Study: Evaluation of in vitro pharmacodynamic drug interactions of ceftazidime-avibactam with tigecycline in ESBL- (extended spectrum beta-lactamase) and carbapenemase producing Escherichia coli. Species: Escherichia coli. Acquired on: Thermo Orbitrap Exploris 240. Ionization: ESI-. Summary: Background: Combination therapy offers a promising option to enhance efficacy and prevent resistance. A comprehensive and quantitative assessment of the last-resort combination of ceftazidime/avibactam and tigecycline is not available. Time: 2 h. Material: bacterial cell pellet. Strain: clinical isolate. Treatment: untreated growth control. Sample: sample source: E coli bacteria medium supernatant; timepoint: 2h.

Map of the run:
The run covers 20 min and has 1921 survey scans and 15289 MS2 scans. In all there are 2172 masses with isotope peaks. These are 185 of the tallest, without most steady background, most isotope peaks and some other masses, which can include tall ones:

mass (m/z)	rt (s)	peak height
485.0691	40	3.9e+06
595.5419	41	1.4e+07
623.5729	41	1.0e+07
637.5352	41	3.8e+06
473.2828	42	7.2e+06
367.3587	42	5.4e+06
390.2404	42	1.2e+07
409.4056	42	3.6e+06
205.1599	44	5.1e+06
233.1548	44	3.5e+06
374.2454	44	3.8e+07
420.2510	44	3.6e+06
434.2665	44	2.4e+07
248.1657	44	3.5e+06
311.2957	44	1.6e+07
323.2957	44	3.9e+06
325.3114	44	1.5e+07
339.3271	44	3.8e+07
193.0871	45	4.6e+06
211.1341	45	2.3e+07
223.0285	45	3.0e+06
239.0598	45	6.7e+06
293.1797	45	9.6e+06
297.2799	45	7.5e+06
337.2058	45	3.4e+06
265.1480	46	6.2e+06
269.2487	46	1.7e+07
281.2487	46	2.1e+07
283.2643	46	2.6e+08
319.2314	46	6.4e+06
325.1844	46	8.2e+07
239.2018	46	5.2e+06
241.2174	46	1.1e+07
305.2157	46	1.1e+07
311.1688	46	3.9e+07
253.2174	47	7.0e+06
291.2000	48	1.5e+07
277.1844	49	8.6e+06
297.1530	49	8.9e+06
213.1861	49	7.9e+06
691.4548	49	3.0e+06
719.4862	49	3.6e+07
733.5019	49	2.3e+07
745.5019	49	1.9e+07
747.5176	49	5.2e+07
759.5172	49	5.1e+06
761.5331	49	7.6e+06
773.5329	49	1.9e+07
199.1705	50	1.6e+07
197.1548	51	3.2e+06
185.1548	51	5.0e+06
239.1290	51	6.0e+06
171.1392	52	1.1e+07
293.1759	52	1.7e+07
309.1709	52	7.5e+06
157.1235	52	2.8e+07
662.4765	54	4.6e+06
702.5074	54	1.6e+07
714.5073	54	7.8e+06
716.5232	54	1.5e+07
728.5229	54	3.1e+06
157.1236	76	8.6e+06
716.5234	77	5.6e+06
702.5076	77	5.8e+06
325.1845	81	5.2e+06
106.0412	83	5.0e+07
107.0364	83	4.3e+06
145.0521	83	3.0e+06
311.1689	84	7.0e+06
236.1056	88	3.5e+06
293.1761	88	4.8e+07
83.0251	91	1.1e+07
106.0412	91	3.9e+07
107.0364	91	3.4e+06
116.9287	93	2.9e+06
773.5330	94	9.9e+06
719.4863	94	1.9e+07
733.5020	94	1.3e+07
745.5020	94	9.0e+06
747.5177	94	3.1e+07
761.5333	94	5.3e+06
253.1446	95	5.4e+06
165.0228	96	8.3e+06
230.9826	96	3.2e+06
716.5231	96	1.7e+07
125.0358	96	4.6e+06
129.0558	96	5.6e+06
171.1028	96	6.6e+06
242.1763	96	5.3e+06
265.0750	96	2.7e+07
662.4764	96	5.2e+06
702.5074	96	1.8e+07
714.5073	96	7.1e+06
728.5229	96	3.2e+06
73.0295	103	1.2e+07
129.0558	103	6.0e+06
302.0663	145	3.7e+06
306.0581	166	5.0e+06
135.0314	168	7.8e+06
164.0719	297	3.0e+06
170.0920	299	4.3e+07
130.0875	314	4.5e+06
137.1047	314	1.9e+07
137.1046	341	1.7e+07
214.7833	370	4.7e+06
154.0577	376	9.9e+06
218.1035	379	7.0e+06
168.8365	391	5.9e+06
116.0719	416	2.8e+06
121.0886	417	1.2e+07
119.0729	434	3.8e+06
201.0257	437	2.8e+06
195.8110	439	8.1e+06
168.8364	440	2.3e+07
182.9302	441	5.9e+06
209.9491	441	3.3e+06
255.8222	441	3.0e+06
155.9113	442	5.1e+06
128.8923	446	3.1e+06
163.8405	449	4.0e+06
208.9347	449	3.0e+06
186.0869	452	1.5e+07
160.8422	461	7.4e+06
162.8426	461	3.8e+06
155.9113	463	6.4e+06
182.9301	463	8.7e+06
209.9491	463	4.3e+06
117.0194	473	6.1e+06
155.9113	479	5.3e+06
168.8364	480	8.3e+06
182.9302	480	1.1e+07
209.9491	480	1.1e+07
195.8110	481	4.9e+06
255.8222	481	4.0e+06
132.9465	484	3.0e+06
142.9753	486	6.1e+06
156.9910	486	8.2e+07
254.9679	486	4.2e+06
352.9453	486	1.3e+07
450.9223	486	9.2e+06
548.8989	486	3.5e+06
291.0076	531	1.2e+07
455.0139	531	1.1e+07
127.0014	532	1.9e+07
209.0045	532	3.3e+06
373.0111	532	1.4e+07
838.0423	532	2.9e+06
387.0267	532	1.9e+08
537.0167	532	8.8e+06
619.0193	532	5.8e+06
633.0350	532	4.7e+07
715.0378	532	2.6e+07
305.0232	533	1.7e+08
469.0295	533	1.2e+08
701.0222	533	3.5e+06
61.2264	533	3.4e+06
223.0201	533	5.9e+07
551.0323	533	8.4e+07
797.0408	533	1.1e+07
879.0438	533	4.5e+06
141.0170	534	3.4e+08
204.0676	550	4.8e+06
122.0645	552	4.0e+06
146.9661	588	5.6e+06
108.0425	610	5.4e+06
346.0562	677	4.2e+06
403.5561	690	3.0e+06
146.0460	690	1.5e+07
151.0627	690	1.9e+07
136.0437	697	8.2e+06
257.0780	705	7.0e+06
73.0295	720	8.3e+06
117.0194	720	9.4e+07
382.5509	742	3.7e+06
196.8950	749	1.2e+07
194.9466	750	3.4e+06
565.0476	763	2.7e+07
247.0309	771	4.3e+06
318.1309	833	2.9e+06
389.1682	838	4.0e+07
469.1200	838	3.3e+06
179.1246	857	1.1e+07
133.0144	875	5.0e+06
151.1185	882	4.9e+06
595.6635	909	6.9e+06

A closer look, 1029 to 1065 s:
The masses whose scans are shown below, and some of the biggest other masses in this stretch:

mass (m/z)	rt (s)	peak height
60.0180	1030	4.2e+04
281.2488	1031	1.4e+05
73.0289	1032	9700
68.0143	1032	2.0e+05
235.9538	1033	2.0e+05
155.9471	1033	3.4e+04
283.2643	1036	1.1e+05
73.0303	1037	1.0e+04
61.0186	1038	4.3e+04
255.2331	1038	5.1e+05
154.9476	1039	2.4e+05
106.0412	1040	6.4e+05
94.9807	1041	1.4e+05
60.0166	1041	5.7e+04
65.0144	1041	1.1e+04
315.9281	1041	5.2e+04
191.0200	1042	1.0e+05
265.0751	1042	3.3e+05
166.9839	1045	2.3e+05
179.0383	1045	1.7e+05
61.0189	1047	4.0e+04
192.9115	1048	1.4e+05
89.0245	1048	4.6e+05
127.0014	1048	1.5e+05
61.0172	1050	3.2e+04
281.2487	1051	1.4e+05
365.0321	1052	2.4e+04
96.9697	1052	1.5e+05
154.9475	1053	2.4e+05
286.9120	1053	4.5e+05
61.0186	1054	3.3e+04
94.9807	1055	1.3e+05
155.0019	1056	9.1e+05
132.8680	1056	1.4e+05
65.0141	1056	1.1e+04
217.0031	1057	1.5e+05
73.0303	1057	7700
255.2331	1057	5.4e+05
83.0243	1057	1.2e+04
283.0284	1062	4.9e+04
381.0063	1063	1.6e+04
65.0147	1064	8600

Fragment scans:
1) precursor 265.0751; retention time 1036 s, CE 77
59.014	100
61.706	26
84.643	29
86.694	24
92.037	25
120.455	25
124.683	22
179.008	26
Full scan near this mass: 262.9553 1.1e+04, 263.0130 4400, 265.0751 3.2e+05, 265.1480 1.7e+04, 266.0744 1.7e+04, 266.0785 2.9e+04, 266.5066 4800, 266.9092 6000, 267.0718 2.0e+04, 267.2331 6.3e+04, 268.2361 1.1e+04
Best ion formula, uncertain: C10H17O6S-. A better scan would help confirm this. Some main peaks are unassigned, so the spectrum may be mixed.

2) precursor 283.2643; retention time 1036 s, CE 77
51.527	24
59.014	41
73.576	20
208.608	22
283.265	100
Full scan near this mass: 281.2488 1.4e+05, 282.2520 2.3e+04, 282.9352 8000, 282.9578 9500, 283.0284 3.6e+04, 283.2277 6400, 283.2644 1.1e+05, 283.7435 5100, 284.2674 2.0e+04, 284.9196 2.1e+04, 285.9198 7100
Ion formula C18H35O2-; adduct and structure open. A better scan would help confirm this.

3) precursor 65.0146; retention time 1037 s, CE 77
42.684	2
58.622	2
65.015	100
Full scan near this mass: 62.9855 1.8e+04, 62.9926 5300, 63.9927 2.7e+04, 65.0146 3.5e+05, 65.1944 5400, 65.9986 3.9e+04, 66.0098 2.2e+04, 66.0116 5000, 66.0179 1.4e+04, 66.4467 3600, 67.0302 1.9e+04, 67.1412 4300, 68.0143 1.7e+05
Best ion formula, uncertain: C3HN2-. A better scan would help confirm this.

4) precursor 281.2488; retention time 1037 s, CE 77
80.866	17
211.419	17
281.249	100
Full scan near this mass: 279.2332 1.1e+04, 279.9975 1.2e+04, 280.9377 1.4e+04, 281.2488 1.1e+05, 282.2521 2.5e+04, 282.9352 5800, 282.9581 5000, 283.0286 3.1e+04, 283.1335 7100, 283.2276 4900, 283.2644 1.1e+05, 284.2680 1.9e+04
Best ion formula, uncertain: C18H33O2-. A better scan would help confirm this.

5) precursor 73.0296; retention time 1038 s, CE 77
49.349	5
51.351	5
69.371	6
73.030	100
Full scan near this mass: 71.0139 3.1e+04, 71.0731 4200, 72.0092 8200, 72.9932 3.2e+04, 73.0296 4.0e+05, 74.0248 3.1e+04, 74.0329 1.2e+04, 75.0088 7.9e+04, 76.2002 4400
Ion formula C3H5O2-; adduct and structure open. A better scan would help confirm this.

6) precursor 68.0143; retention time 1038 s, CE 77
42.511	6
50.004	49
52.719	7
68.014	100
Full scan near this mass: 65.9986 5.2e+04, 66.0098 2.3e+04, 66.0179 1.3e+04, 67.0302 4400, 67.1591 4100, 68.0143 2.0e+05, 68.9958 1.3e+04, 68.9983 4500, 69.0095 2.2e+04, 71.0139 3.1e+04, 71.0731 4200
Likely formula C3H3NO ([M-H]-, ion C3H2NO-). A better scan would help confirm this.
Fragment ions:
50.004 = C3N- (loss of H2O)
68.014 = precursor

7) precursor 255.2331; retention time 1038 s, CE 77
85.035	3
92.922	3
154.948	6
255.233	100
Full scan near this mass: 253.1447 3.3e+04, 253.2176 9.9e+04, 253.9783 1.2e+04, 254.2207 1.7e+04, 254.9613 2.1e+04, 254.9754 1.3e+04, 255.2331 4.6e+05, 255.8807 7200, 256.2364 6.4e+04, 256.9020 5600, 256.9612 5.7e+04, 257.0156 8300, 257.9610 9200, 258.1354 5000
Ion formula C16H31O2-; adduct and structure open.

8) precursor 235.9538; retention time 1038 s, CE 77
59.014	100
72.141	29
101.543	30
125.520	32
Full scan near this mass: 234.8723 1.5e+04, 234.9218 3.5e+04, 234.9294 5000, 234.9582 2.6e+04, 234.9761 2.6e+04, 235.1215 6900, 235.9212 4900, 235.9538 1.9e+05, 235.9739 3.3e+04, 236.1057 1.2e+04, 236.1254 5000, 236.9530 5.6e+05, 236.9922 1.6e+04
Likely inorganic or metal-containing ion. A better scan would help confirm this.

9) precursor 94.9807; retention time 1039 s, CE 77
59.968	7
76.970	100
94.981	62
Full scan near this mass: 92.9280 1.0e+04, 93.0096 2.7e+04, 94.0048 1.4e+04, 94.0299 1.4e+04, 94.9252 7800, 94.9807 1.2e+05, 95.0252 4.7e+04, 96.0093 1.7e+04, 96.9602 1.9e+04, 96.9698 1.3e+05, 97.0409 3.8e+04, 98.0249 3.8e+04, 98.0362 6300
Ion formula CH3O3S-; adduct and structure open. A better scan would help confirm this.
Fragment ions:
76.970 = CHO2S- (loss of H2O)
94.981 = precursor
Structure candidates for CH4O3S [M-H]-, most likely first:
0.26 Methanesulfonic acid, CS(=O)(=O)O
0.06 C=S(=O)(O)O
0.03 hydroxymethanesulfinic acid, O=S(O)CO
0.65 something else

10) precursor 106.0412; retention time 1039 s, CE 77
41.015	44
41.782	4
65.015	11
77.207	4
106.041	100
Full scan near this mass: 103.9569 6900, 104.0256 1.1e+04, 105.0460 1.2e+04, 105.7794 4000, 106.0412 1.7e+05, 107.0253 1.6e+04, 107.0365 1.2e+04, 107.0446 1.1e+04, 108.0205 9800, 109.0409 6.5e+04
Likely formula C5H5N3 ([M-H]-, ion C5H4N3-).
Fragment ions:
65.015 = C3HN2- (loss of C2H3N)
106.041 = precursor
Structure candidates for C5H5N3 [M-H]-, most likely first:
0.10 5-ethynyl-1H-imidazol-2-amine, C#Cc1cnc(N)[nH]1
0.04 CC(CC#N)=NC#N (in silico)
0.86 something else

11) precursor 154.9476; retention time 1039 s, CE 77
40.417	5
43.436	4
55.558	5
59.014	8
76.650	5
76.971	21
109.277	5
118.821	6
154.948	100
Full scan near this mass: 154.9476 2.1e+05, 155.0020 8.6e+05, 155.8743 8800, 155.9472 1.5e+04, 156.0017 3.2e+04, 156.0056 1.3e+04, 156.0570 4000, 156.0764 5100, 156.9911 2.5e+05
Ion formula C2H3O4S2-; adduct and structure open. A better scan would help confirm this. The spectrum may be mixed.

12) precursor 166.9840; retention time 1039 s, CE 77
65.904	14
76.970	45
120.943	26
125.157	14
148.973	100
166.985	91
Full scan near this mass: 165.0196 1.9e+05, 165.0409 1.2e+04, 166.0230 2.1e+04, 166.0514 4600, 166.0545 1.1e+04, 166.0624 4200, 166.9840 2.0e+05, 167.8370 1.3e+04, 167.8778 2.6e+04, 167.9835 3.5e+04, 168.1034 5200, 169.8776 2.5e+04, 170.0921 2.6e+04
Best ion formula, uncertain: C4H7O3S2-.
Fragment ions:
76.970 = CHO2S- (loss of C3H6OS)
120.943 = C2HO2S2- (loss of C2H6O)
148.973 = C4H5O2S2- (loss of H2O)
166.985 = precursor
Structure candidates for C4H8O3S2 [M-H]-, most likely first:
0.10 2,3-bis(sulfanyl)oxolane-2,4-diol, OC1COC(O)(S)C1S
0.90 something else

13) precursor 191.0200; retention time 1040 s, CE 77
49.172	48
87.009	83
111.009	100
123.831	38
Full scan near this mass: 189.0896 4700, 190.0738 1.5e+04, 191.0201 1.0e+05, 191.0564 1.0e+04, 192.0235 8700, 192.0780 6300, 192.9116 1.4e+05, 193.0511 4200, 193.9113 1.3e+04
Tentatively Citric acid, O=C(O)CC(O)(CC(=O)O)C(=O)O or a related isomer (C6H8O7, [M-H]-).
Fragment ions:
87.009 = C3H3O3-
111.009 = C5H3O3- (loss of CH4O4)
Structure candidates for C6H8O7 [M-H]-, most likely first:
0.39 Citric acid, O=C(O)CC(O)(CC(=O)O)C(=O)O
0.12 Glucaro-1,4-lactone, O=C1OC(C(O)C(=O)O)C(O)C1O
0.10 2,3,4,5-tetrahydroxy-3,6-dihydro-2H-pyran-6-carboxylic acid, O=C(O)C1OC(O)C(O)C(O)=C1O
0.39 something else

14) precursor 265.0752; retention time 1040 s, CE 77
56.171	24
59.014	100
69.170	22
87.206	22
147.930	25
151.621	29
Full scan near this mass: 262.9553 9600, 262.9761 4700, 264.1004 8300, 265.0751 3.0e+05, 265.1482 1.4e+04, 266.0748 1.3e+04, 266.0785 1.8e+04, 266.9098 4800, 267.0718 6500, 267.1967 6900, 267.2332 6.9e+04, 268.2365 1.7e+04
Best ion formula, uncertain: C10H17O6S-. A better scan would help confirm this. Some main peaks are unassigned, so the spectrum may be mixed.

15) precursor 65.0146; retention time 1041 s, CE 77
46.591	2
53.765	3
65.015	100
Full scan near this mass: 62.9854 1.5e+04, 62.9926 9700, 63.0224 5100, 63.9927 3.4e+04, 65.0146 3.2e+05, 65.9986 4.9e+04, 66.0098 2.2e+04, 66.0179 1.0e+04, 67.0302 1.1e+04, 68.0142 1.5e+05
Best ion formula, uncertain: C3HN2-. A better scan would help confirm this.

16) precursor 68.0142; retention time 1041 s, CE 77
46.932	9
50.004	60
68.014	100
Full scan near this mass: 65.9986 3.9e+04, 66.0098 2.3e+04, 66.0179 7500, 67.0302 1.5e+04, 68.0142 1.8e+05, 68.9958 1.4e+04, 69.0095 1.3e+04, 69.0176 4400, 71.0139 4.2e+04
Likely formula C3H3NO ([M-H]-, ion C3H2NO-).
Fragment ions:
50.004 = C3N- (loss of H2O)
68.014 = precursor

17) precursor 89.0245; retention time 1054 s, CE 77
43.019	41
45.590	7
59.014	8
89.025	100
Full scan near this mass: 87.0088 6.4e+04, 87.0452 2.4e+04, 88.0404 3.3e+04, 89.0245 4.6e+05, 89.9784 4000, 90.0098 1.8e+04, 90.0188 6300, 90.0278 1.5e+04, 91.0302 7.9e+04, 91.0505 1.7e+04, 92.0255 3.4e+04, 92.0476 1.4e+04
Ion formula C3H5O3-; adduct and structure open.
Fragment ions:
43.019 = C2H3O- (loss of CH2O2)
59.014 = C2H3O2- (loss of CH2O)
89.025 = precursor

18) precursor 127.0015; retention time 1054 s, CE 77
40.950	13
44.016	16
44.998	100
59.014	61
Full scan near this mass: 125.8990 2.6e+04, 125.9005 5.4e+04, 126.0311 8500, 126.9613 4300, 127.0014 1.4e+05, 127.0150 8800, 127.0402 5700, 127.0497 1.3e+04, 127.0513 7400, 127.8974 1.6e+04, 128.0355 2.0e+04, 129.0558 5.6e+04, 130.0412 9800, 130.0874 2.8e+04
Probably not a sample metabolite as such: salt cluster ion, C3H4O4Na-. A better scan would help confirm this.

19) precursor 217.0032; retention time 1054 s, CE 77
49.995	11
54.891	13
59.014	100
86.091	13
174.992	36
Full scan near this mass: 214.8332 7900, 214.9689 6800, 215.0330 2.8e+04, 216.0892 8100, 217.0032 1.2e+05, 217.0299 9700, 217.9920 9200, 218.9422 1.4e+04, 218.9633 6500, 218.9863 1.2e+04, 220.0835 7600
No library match. No confident formula. Neutral losses: C2H2O to 174.992.

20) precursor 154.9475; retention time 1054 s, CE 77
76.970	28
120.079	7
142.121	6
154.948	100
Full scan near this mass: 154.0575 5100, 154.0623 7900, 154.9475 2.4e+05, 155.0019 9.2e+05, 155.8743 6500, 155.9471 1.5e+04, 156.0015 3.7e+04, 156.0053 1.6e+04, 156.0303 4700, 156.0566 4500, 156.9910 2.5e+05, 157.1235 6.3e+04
Best ion formula, uncertain: C2H3O4S2-. The spectrum may be mixed.
Fragment ions:
76.970 = CHO2S- (loss of CH2O2S)
154.948 = precursor

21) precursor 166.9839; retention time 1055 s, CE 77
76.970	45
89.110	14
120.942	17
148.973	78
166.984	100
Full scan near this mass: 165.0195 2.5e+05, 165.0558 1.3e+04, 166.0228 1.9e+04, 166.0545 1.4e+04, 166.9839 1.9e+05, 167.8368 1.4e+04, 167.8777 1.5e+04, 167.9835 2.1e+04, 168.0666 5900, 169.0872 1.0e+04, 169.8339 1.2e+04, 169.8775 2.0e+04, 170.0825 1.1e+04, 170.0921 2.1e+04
Ion formula C4H7O3S2-; adduct and structure open. A better scan would help confirm this.
Fragment ions:
76.970 = CHO2S- (loss of C3H6OS)
120.942 = C2HO2S2- (loss of C2H6O)
148.973 = C4H5O2S2- (loss of H2O)
166.984 = precursor
Structure candidates for C4H8O3S2 [M-H]-, most likely first:
0.06 CSS(=O)(=O)C=CCO (in silico)
0.05 2,3-bis(sulfanyl)oxolane-2,4-diol, OC1COC(O)(S)C1S
0.89 something else

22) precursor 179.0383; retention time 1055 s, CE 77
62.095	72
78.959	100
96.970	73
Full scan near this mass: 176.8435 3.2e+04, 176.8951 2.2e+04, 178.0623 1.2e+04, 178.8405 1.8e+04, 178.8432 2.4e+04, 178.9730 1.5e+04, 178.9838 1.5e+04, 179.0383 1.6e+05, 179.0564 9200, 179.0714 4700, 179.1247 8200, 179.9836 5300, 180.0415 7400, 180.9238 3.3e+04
Likely inorganic or metal-containing ion.

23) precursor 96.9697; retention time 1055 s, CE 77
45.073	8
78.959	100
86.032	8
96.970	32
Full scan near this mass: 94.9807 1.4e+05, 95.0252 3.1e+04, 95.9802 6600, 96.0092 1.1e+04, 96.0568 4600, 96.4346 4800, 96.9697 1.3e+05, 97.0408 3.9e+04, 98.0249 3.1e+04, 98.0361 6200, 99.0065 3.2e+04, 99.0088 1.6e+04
Best ion formula, uncertain: CH2ClO3-.
Fragment ions:
78.959 = CClO2- (loss of H2O)
96.970 = precursor
Structure candidates for CH3ClO3 [M-H]-, most likely first:
0.37 chloromethanetriol, OC(O)(O)Cl
0.63 something else

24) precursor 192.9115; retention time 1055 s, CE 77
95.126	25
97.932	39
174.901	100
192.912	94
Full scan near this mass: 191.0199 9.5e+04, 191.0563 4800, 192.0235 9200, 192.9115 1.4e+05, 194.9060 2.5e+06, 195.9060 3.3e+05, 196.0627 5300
Likely inorganic or metal-containing ion.

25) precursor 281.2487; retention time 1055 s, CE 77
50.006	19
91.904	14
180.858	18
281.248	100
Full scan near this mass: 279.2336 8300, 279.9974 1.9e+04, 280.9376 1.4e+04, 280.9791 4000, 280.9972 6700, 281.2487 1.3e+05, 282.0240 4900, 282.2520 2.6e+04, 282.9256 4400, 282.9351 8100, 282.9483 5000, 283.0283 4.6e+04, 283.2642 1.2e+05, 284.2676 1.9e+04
Ion formula C18H33O2-; adduct and structure open.

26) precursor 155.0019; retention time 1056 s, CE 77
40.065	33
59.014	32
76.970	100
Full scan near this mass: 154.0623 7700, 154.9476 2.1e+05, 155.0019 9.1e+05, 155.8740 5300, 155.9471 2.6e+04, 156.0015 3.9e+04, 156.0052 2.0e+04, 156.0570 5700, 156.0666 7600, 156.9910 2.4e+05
Best ion formula, uncertain: C3H7O5S-.
Fragment ions:
59.014 = C2H3O2- (loss of CH4O3S)
76.970 = CHO2S- (loss of C2H6O3)
Structure candidates for C3H8O5S [M-H]-, most likely first:
0.14 methyl 2,2-dihydroxyethanesulfonate, COS(=O)(=O)CC(O)O
0.04 2-hydroxypropan-2-yl hydrogen sulfate, CC(C)(O)OS(=O)(=O)O
0.82 something else

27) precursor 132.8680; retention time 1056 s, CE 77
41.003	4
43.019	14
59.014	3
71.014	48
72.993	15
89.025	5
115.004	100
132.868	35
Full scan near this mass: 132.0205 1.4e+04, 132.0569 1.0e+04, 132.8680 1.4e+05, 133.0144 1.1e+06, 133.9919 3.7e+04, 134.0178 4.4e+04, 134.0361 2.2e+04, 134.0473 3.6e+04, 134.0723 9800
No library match. No confident formula. The spectrum may be mixed.

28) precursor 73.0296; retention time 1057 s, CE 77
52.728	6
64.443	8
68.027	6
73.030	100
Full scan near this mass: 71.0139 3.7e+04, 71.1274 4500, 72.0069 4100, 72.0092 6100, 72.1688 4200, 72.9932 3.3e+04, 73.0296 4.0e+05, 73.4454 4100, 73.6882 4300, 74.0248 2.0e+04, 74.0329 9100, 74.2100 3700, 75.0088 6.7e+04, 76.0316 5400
Ion formula C3H5O2-; adduct and structure open. A better scan would help confirm this.

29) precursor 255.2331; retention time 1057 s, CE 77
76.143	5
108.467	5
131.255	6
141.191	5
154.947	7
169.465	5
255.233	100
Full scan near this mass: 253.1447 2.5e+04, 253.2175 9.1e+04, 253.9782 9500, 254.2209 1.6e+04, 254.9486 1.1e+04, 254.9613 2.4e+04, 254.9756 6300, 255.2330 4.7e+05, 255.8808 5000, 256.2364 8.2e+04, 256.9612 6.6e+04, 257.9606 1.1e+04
Ion formula C16H31O2-; adduct and structure open. A better scan would help confirm this.

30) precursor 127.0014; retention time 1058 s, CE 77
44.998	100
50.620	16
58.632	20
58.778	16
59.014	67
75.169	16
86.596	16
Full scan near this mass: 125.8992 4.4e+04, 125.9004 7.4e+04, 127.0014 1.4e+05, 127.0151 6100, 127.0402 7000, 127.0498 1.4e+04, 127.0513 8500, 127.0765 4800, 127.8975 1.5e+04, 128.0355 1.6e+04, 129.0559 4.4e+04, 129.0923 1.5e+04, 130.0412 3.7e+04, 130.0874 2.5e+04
Probably not a sample metabolite as such: salt cluster ion, C3H4O4Na-.

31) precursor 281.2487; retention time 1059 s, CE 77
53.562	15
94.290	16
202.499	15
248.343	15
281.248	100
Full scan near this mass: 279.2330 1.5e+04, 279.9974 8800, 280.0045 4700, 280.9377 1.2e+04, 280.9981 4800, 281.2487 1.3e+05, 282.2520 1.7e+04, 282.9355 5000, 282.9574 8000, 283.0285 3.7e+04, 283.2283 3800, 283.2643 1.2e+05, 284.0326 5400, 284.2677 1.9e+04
Ion formula C18H33O2-; adduct and structure open. A better scan would help confirm this.

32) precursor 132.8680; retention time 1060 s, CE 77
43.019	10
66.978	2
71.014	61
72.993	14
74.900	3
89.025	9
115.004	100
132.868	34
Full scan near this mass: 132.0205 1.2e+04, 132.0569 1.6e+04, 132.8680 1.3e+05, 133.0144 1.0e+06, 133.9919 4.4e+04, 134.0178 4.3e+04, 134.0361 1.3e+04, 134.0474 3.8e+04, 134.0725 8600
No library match. No confident formula. The spectrum may be mixed.

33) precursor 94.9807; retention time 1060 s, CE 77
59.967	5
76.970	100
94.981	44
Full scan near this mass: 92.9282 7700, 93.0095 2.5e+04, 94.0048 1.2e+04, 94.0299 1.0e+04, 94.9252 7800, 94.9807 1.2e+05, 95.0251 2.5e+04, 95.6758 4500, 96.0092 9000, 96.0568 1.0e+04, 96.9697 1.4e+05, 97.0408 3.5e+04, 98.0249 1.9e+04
Ion formula CH3O3S-; adduct and structure open. A better scan would help confirm this.
Fragment ions:
76.970 = CHO2S- (loss of H2O)
94.981 = precursor
Structure candidates for CH4O3S [M-H]-, most likely first:
0.07 C=S(=O)(O)O
0.05 Methanesulfonic acid, CS(=O)(=O)O
0.03 hydroxymethanesulfinic acid, O=S(O)CO
0.85 something else

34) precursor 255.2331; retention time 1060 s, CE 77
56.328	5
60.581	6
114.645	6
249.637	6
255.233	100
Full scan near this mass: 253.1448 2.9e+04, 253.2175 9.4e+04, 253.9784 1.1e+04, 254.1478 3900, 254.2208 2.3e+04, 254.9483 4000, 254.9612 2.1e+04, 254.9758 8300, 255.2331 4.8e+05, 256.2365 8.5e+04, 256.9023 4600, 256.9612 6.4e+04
Ion formula C16H31O2-; adduct and structure open. A better scan would help confirm this.

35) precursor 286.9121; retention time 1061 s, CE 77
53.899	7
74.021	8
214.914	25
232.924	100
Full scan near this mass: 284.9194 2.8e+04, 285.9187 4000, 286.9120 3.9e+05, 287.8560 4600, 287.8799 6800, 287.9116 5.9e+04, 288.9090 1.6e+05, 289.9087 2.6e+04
Likely inorganic or metal-containing ion.

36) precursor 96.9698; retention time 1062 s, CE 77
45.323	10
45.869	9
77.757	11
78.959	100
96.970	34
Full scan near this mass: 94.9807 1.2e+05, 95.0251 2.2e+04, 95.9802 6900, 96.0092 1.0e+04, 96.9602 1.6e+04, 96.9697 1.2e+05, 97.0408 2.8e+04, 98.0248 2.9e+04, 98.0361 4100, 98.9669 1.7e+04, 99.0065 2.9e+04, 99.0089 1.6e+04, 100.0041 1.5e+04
Best ion formula, uncertain: CH2ClO3-. A better scan would help confirm this.
Fragment ions:
78.959 = CClO2- (loss of H2O)
96.970 = precursor
Structure candidates for CH3ClO3 [M-H]-, most likely first:
0.30 chloromethanetriol, OC(O)(O)Cl
0.70 something else

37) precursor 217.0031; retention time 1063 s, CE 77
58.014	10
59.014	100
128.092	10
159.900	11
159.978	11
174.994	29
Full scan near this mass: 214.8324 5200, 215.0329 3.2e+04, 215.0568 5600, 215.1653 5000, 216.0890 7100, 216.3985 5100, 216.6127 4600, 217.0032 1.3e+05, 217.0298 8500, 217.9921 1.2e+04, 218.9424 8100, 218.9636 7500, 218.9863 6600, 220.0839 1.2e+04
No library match. Ranked ion formulas (unconfirmed): C4H11O6P2- 0.13. Neutral losses: C2H2O to 174.994.

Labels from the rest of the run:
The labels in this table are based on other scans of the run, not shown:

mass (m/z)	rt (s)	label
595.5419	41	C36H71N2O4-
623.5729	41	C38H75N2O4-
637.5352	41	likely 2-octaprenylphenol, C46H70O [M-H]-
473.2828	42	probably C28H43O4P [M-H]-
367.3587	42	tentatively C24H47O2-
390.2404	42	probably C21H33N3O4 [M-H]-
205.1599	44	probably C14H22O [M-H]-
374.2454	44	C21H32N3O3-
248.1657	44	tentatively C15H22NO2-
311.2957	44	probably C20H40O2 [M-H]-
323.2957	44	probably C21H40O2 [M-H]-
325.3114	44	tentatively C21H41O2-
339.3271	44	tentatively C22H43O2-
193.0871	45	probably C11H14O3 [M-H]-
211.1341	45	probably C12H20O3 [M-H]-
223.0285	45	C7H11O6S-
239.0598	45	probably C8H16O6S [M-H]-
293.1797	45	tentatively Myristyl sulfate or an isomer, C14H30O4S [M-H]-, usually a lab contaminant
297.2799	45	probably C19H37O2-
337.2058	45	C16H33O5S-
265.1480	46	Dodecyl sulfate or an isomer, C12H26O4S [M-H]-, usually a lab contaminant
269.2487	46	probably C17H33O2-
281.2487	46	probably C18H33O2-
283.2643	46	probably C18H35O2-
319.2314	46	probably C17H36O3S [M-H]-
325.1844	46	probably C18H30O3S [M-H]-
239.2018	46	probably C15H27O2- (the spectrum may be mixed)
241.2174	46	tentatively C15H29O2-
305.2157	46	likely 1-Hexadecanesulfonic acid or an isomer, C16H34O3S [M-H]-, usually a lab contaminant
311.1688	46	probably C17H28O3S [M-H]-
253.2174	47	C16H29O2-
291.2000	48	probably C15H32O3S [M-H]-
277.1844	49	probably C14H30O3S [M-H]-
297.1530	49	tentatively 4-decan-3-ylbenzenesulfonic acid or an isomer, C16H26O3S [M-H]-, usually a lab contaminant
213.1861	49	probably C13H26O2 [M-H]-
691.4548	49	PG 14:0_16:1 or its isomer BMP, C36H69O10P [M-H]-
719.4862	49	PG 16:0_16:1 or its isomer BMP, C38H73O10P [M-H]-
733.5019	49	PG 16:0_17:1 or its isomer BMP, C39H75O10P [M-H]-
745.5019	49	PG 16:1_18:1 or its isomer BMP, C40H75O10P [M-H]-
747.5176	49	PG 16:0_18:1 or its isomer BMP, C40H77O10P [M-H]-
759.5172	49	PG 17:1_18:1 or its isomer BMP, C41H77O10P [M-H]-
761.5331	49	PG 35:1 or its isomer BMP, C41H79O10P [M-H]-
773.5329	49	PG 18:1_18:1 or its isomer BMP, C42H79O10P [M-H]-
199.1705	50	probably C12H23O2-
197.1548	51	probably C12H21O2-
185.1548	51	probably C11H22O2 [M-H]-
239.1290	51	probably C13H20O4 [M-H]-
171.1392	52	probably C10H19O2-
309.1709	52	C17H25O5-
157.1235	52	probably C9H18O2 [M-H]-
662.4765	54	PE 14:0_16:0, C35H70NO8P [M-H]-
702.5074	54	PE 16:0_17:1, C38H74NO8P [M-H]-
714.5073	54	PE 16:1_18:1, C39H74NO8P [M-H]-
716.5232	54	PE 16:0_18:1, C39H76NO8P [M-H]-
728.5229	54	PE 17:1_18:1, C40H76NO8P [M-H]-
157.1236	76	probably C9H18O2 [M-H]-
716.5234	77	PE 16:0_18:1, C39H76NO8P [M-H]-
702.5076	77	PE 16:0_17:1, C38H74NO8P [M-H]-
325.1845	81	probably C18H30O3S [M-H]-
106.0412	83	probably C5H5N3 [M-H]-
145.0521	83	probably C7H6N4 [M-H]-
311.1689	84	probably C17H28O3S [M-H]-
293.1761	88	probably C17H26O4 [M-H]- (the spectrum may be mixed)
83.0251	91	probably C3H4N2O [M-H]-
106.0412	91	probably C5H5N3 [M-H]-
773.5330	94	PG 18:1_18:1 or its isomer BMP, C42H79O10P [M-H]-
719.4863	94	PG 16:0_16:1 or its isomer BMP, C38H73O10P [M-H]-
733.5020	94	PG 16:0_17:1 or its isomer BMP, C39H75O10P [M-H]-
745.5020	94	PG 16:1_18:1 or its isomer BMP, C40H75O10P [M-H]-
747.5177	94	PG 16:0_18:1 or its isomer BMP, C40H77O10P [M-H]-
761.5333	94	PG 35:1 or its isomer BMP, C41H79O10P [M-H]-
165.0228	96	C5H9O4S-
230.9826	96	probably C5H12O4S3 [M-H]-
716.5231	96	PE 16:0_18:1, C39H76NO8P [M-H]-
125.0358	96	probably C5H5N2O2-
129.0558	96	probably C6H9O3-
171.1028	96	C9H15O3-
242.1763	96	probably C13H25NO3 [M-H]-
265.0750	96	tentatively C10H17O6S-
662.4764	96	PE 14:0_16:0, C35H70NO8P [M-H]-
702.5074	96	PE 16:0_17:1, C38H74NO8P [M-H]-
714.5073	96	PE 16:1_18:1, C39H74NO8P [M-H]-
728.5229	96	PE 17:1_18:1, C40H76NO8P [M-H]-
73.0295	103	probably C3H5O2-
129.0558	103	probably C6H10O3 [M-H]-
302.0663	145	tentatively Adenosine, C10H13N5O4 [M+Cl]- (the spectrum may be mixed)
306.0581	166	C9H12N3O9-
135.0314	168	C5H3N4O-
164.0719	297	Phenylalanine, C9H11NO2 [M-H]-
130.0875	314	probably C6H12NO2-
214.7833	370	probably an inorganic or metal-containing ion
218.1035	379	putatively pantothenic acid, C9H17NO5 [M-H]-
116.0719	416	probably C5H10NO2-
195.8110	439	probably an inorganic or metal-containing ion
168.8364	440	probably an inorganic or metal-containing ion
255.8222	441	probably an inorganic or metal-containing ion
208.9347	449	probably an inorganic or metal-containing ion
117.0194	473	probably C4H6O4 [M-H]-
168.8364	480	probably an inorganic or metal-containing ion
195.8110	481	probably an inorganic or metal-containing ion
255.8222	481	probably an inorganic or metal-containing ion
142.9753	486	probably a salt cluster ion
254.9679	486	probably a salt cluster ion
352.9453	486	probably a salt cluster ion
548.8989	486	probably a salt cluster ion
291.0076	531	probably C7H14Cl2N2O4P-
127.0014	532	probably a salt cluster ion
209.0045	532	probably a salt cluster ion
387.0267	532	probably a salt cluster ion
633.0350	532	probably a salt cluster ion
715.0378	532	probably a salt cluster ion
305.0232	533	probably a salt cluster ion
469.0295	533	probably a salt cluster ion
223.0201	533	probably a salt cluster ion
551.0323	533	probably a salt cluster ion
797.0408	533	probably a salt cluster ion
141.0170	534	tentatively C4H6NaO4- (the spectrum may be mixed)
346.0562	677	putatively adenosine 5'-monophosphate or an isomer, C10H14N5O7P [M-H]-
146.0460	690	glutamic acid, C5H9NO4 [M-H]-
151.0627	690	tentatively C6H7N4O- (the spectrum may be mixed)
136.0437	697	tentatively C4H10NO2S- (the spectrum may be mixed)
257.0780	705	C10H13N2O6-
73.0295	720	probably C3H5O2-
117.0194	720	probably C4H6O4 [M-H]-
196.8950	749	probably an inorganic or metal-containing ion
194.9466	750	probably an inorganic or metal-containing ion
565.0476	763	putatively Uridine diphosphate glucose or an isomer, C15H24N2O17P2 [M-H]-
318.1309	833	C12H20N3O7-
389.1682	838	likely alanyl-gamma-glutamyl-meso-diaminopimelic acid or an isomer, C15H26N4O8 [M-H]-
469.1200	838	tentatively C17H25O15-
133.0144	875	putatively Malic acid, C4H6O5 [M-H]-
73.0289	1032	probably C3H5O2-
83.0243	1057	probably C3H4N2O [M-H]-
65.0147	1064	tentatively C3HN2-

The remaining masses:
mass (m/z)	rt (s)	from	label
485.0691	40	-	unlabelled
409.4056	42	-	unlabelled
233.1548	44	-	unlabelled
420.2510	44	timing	probably [M+HCOO]- of the molecule that gives 374.2454 (C21H33N3O3)
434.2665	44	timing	probably [M+CH3COO]- of the molecule that gives 374.2454 (C21H33N3O3)
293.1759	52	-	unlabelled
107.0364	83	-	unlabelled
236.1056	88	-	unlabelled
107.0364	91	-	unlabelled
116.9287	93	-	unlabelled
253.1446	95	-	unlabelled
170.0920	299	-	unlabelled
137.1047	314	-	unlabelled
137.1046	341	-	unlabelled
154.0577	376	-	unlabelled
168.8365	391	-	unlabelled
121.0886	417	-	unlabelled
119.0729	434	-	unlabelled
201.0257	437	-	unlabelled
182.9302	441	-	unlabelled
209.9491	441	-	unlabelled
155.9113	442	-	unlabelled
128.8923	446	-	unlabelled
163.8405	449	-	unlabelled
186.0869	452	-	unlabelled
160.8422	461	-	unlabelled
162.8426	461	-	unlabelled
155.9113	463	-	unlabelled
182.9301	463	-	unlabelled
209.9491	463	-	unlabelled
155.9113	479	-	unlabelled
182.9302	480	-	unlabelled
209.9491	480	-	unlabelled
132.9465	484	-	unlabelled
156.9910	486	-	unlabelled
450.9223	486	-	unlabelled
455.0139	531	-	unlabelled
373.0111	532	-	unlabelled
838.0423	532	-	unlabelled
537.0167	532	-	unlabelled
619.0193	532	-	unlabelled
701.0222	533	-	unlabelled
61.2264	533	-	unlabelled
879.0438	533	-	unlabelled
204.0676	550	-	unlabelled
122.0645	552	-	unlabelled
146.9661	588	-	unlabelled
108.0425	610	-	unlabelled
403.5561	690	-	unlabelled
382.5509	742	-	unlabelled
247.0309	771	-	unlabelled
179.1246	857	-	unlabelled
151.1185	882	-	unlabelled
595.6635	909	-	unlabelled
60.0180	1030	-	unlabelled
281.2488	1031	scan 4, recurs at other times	tentatively C18H33O2- (perhaps background, or a peak's tail)
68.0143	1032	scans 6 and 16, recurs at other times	probably C3H3NO [M-H]- (perhaps background, or a peak's tail)
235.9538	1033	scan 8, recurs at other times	probably an inorganic or metal-containing ion (perhaps background, or a peak's tail)
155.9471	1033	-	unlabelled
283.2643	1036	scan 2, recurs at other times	probably C18H35O2- (perhaps background, or a peak's tail)
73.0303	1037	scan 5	probably C3H5O2-
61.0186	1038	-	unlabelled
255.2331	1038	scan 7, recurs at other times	probably C16H31O2- (perhaps background, or a peak's tail)
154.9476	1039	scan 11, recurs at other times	probably C2H3O4S2- (the spectrum may be mixed) (perhaps background, or a peak's tail)
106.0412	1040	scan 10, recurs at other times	probably C5H5N3 [M-H]- (perhaps background, or a peak's tail)
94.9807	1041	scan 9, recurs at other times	probably CH3O3S- (perhaps background, or a peak's tail)
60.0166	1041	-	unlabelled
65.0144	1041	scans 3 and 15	tentatively C3HN2-
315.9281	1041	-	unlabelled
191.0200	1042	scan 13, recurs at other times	tentatively Citric acid or an isomer, C6H8O7 [M-H]- (perhaps background, or a peak's tail)
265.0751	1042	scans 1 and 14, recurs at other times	tentatively C10H17O6S- (the spectrum may be mixed) (perhaps background, or a peak's tail)
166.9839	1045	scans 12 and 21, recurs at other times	tentatively C4H7O3S2- (perhaps background, or a peak's tail)
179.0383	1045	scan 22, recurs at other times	probably an inorganic or metal-containing ion (perhaps background, or a peak's tail)
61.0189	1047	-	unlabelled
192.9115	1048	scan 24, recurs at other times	probably an inorganic or metal-containing ion (perhaps background, or a peak's tail)
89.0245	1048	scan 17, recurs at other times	C3H5O3- (perhaps background, or a peak's tail)
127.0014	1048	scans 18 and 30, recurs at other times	probably a salt cluster ion (perhaps background, or a peak's tail)
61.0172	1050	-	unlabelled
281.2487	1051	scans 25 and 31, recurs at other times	probably C18H33O2- (perhaps background, or a peak's tail)
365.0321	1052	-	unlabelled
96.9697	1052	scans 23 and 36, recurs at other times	tentatively CH2ClO3- (perhaps background, or a peak's tail)
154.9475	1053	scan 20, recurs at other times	tentatively C2H3O4S2- (the spectrum may be mixed) (perhaps background, or a peak's tail)
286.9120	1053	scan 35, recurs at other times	probably an inorganic or metal-containing ion (perhaps background, or a peak's tail)
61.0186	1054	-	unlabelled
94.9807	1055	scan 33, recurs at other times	probably CH3O3S- (perhaps background, or a peak's tail)
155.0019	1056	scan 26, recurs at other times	tentatively C3H7O5S- (perhaps background, or a peak's tail)
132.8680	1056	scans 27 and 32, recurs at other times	unlabelled (perhaps background, or a peak's tail)
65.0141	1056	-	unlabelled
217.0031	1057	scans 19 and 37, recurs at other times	unlabelled (perhaps background, or a peak's tail)
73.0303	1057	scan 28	probably C3H5O2-
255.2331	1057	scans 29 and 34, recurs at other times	probably C16H31O2- (perhaps background, or a peak's tail)
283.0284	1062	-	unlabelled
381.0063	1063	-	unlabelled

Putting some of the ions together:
- At 44 s, 3 masses probably come from one molecule, C21H33N3O3: 374.2454 [M-H]-, 420.2510 [M+HCOO]- and 434.2665 [M+CH3COO]-.